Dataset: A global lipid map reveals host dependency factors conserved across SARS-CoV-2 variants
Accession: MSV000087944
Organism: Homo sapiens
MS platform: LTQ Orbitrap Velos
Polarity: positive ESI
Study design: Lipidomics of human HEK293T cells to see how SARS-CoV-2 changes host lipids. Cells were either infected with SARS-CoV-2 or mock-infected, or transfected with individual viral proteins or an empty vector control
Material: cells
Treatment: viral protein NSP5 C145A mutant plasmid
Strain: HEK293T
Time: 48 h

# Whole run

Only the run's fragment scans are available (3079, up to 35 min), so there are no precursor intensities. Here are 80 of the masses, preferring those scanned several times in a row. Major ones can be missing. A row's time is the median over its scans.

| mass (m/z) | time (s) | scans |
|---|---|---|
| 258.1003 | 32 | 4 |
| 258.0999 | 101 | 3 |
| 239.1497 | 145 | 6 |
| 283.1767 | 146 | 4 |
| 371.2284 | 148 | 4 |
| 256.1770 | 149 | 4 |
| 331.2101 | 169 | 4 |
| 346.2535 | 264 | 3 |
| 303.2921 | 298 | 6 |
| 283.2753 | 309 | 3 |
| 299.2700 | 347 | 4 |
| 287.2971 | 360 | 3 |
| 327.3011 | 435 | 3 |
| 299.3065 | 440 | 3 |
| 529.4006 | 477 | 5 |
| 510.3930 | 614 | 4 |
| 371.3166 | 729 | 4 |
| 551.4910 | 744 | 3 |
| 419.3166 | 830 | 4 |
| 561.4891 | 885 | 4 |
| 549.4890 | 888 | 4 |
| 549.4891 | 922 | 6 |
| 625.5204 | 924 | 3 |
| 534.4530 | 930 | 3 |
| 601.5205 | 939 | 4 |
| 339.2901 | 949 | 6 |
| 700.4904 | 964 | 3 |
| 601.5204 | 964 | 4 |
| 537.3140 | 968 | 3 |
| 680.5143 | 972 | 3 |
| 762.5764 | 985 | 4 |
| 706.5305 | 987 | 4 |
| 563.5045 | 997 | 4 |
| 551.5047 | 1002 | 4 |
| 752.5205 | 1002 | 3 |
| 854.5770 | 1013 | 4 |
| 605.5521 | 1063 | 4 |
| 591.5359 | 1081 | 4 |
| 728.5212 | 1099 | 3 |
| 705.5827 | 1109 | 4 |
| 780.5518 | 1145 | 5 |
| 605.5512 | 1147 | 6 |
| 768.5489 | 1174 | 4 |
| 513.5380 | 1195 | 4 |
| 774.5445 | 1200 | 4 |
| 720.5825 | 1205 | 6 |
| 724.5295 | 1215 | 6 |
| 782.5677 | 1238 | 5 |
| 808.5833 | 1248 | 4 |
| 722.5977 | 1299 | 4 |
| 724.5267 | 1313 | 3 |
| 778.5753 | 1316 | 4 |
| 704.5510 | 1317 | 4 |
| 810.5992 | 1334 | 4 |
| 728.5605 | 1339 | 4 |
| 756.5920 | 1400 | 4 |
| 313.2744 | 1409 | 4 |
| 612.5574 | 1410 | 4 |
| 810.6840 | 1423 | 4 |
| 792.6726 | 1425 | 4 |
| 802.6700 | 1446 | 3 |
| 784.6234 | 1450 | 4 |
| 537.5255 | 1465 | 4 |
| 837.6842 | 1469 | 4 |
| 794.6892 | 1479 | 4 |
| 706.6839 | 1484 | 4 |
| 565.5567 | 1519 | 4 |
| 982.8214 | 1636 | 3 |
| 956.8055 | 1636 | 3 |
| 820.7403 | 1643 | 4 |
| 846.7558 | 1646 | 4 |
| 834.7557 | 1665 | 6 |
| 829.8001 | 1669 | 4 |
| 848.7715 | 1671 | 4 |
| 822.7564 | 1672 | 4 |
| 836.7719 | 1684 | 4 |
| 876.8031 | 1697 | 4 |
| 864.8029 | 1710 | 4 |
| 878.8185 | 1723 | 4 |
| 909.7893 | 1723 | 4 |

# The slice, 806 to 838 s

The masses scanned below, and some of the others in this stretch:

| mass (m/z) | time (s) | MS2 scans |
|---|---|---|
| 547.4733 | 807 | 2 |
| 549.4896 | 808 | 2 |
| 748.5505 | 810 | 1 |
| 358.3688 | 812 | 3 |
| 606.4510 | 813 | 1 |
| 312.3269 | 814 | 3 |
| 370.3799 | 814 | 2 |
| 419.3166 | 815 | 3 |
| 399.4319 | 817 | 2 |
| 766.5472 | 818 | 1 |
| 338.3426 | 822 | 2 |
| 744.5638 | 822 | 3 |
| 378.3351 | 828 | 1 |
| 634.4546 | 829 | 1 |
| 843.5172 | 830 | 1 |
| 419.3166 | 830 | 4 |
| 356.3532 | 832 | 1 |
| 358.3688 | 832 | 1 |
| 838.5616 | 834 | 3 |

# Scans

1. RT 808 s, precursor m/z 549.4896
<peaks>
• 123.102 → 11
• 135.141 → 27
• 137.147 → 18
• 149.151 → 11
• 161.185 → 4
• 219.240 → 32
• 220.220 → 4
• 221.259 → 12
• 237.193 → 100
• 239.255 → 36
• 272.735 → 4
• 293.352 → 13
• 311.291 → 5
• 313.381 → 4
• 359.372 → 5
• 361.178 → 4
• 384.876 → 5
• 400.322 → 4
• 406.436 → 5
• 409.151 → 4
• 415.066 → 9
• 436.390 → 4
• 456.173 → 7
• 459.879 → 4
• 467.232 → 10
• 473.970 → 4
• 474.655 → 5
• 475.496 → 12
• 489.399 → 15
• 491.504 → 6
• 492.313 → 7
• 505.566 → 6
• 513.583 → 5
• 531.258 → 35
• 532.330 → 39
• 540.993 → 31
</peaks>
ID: Composition C35H65O4+; not identified further. This scan alone may not settle the call. Much of the strong signal is not assigned to this ion.

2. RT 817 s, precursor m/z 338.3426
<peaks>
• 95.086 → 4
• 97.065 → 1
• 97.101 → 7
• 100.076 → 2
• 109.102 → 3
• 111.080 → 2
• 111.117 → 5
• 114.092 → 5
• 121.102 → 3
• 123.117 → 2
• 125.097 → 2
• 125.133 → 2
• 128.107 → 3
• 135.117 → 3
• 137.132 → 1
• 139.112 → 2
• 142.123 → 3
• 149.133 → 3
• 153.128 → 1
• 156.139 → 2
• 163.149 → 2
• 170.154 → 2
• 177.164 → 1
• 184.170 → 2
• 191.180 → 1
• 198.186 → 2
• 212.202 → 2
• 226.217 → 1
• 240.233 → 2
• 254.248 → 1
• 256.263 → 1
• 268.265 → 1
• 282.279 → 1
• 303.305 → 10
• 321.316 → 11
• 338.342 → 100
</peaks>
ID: FA 22:1 amide, C22H43NO, [M+H]+ (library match). Class: fatty acid amide.
Annotated peaks: 95.086 = C7H11+; 97.065 = C6H9O+; 97.101 = C7H13+; 100.076 = C5H10NO+; 109.102 = C8H13+; 111.080 = C7H11O+; 111.117 = C8H15+; 114.092 = C6H12NO+; 121.102 = C9H13+; 123.117 = C9H15+; 125.097 = C8H13O+; 125.133 = C9H17+; 128.107 = C7H14NO+; 135.117 = C10H15+; 137.132 = C10H17+; 139.112 = C9H15O+; 142.123 = C8H16NO+; 149.133 = C11H17+; 153.128 = C10H17O+; 156.139 = C9H18NO+; 163.149 = C12H19+; 170.154 = C10H20NO+; 177.164 = C13H21+; 184.170 = C11H22NO+; 198.186 = C12H24NO+; 212.202 = C13H26NO+; 226.217 = C14H28NO+; 240.233 = C15H30NO+ (C7H14 lost); 254.248 = C16H32NO+ (C6H12 lost); 268.265 = C17H34NO+ (C5H10 lost); 282.279 = C18H36NO+ (C4H8 lost); 303.305 = C22H39+ (H2O + NH3 lost); 321.316 = C22H41O+ (NH3 lost); 338.342 = C22H44NO+ (precursor)

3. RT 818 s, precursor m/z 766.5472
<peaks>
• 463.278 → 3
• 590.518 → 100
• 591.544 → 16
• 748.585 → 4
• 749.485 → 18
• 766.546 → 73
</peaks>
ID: Tentative composition C41H77NNaO10+. Another ion of the same compound would help confirm this.

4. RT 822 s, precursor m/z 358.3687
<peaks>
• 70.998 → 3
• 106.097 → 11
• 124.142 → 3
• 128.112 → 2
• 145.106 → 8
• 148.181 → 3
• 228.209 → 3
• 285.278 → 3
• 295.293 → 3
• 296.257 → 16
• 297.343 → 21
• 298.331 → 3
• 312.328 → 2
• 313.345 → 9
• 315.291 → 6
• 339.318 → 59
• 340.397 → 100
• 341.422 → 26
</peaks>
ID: Composition C22H48NO2+; not identified further. Much of the strong signal is not assigned to this ion.

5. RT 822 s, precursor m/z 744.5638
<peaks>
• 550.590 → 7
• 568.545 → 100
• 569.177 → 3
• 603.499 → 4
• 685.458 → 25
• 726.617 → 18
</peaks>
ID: Likely formula C41H77NO10 ([M+H]+, ion C41H78NO10+). This scan alone may not settle the call.
Annotated peaks: 568.545 = C39H70NO+

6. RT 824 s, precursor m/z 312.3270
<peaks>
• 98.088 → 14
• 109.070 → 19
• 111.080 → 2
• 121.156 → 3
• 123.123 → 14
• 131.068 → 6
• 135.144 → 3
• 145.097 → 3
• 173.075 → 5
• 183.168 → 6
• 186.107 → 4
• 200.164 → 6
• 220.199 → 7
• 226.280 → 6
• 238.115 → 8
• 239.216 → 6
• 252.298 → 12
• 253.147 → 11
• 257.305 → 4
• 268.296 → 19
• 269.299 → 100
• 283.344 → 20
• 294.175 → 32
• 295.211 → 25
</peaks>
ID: Tentative composition C20H42NO+. This scan alone may not settle the call. Much of the strong signal is not assigned to this ion.

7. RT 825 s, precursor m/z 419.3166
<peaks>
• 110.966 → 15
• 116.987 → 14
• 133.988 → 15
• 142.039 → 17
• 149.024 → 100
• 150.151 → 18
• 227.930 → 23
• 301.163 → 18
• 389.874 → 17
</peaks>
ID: Tentative composition C26H43O4+.

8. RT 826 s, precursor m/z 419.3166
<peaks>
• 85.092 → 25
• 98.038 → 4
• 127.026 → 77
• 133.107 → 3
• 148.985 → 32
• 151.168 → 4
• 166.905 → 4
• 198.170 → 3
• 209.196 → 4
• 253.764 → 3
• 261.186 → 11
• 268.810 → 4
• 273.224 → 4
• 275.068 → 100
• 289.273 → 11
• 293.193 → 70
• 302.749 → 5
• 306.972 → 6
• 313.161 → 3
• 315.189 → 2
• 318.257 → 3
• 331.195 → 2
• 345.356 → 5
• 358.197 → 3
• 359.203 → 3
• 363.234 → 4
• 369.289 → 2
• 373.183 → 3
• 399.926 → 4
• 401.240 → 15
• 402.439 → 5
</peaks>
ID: Tentative composition C26H43O4+. This scan alone may not settle the call. Much of the strong signal is not assigned to this ion.

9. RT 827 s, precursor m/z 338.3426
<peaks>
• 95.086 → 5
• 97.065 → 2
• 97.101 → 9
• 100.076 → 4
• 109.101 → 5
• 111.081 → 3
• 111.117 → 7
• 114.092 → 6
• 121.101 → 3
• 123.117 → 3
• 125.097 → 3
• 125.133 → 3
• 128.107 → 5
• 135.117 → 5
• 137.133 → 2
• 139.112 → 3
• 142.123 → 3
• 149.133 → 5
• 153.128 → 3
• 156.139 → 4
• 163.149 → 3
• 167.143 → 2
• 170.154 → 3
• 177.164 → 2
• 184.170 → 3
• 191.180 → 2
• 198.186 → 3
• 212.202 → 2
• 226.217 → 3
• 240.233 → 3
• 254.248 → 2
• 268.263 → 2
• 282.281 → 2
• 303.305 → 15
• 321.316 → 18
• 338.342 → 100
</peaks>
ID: C22H43NO, seen as [M+H]+: FA 22:1 amide.
Annotated peaks: 95.086 = C7H11+; 97.065 = C6H9O+; 97.101 = C7H13+; 100.076 = C5H10NO+; 109.101 = C8H13+; 111.081 = C7H11O+; 111.117 = C8H15+; 114.092 = C6H12NO+; 121.101 = C9H13+; 123.117 = C9H15+; 125.097 = C8H13O+; 125.133 = C9H17+; 128.107 = C7H14NO+; 135.117 = C10H15+; 137.133 = C10H17+; 139.112 = C9H15O+; 142.123 = C8H16NO+; 149.133 = C11H17+; 153.128 = C10H17O+; 156.139 = C9H18NO+; 163.149 = C12H19+; 170.154 = C10H20NO+; 177.164 = C13H21+; 184.170 = C11H22NO+; 198.186 = C12H24NO+; 212.202 = C13H26NO+; 226.217 = C14H28NO+; 240.233 = C15H30NO+ (C7H14 lost); 254.248 = C16H32NO+ (C6H12 lost); 268.263 = C17H34NO+ (C5H10 lost); 282.281 = C18H36NO+ (C4H8 lost); 303.305 = C22H39+ (H2O + NH3 lost); 321.316 = C22H41O+ (NH3 lost); 338.342 = C22H44NO+ (precursor)

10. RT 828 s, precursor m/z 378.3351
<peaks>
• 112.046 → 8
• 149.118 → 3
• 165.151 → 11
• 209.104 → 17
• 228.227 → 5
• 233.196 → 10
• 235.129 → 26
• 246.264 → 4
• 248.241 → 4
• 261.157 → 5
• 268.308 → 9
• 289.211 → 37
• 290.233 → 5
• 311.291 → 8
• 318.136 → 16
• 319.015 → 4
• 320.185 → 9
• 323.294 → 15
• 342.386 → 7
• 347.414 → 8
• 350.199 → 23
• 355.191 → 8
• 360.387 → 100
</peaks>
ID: Composition C22H45NNaO2+; not identified further. Another ion of the same compound would help confirm this. Much of the strong signal is not assigned to this ion.

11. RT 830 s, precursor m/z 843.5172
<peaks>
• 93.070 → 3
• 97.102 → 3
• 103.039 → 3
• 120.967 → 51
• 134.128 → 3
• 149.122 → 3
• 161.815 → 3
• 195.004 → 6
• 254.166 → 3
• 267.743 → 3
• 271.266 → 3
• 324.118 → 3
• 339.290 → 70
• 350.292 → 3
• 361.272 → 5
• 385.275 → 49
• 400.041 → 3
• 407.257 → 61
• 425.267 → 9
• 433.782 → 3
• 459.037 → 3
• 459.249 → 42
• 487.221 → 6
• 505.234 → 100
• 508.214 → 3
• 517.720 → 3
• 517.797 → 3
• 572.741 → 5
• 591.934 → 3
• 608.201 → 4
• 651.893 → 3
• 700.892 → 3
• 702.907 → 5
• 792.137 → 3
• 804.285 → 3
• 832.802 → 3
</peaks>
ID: Tentative composition C46H77NaO10P+.
Annotated peaks: 195.004 = C3H9NaO6P+; 339.290 = C21H39O3+; 361.272 = C21H38NaO3+; 385.275 = C25H37O3+; 459.249 = C21H41NaO7P+; 505.234 = C25H39NaO7P+

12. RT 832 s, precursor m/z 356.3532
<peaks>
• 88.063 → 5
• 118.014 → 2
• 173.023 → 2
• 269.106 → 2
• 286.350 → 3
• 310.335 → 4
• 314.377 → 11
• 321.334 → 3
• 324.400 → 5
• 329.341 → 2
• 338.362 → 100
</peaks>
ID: Composition C22H46NO2+; not identified further. Much of the strong signal is not assigned to this ion.

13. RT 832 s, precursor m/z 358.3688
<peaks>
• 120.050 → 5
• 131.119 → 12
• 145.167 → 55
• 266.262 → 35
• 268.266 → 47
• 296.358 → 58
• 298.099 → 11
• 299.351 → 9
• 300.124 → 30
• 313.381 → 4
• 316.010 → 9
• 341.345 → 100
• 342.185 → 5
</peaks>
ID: Composition C22H48NO2+; not identified further.

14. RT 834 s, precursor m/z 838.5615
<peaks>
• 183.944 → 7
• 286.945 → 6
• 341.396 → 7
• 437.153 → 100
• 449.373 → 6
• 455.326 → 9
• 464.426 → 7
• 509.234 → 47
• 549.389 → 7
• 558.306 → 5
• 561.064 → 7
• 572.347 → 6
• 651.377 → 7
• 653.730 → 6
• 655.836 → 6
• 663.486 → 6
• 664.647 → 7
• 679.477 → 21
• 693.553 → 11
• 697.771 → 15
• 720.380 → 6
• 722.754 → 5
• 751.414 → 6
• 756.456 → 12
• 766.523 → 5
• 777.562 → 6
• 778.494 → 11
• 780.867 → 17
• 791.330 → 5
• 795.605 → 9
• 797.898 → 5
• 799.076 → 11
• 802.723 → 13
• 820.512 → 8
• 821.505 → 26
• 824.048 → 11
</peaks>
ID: Tentative composition C46H81NO10P+.

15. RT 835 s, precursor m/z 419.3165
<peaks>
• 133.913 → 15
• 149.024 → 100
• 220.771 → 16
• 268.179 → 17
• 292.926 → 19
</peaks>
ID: Likely formula C26H42O4 ([M+H]+, ion C26H43O4+). Likely class: Benzene and substituted derivatives.
Annotated peaks: 149.024 = C8H5O3+

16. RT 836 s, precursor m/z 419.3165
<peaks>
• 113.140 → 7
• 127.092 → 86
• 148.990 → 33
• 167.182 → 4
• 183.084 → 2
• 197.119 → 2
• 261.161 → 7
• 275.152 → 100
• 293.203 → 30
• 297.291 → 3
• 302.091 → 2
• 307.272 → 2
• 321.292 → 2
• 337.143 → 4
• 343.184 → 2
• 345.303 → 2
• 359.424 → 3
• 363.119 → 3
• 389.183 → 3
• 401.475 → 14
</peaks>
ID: Composition C26H43O4+; not identified further. This scan alone may not settle the call. Much of the strong signal is not assigned to this ion.

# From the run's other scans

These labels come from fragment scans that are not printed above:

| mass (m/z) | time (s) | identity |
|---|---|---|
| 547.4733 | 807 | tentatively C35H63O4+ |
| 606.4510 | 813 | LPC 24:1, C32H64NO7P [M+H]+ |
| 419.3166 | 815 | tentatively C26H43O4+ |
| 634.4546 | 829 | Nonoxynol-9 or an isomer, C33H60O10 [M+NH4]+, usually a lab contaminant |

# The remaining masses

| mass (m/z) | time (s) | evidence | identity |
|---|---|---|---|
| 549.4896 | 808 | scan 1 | probably C35H65O4+ (the spectrum may be mixed) |
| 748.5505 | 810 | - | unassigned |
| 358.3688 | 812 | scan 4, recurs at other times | probably C22H48NO2+ (the spectrum may be mixed) (perhaps background, or a peak's tail) |
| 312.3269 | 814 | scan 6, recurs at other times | tentatively C20H42NO+ (the spectrum may be mixed) (perhaps background, or a peak's tail) |
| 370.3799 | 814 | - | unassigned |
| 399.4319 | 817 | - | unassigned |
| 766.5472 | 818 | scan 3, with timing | probably [M+Na]+ of the molecule that gives 744.5638 (C41H77NO10) |
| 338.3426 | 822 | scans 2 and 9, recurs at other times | putatively FA 22:1 amide, C22H43NO [M+H]+, usually a lab contaminant (perhaps background, or a peak's tail) |
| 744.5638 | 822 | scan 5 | probably C41H77NO10 [M+H]+ |
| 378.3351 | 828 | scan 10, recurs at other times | probably C22H45NNaO2+ (the spectrum may be mixed) (perhaps background, or a peak's tail) |
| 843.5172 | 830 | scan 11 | tentatively C46H77NaO10P+ |
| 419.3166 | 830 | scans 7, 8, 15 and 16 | probably C26H42O4 [M+H]+ |
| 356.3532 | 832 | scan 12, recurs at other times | probably C22H46NO2+ (the spectrum may be mixed) (perhaps background, or a peak's tail) |
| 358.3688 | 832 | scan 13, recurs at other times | probably C22H48NO2+ (perhaps background, or a peak's tail) |
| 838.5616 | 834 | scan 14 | tentatively C46H81NO10P+ |

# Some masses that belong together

- At 822 s, 2 masses probably come from one molecule, C41H77NO10: 744.5638 [M+H]+ and 766.5472 [M+Na]+.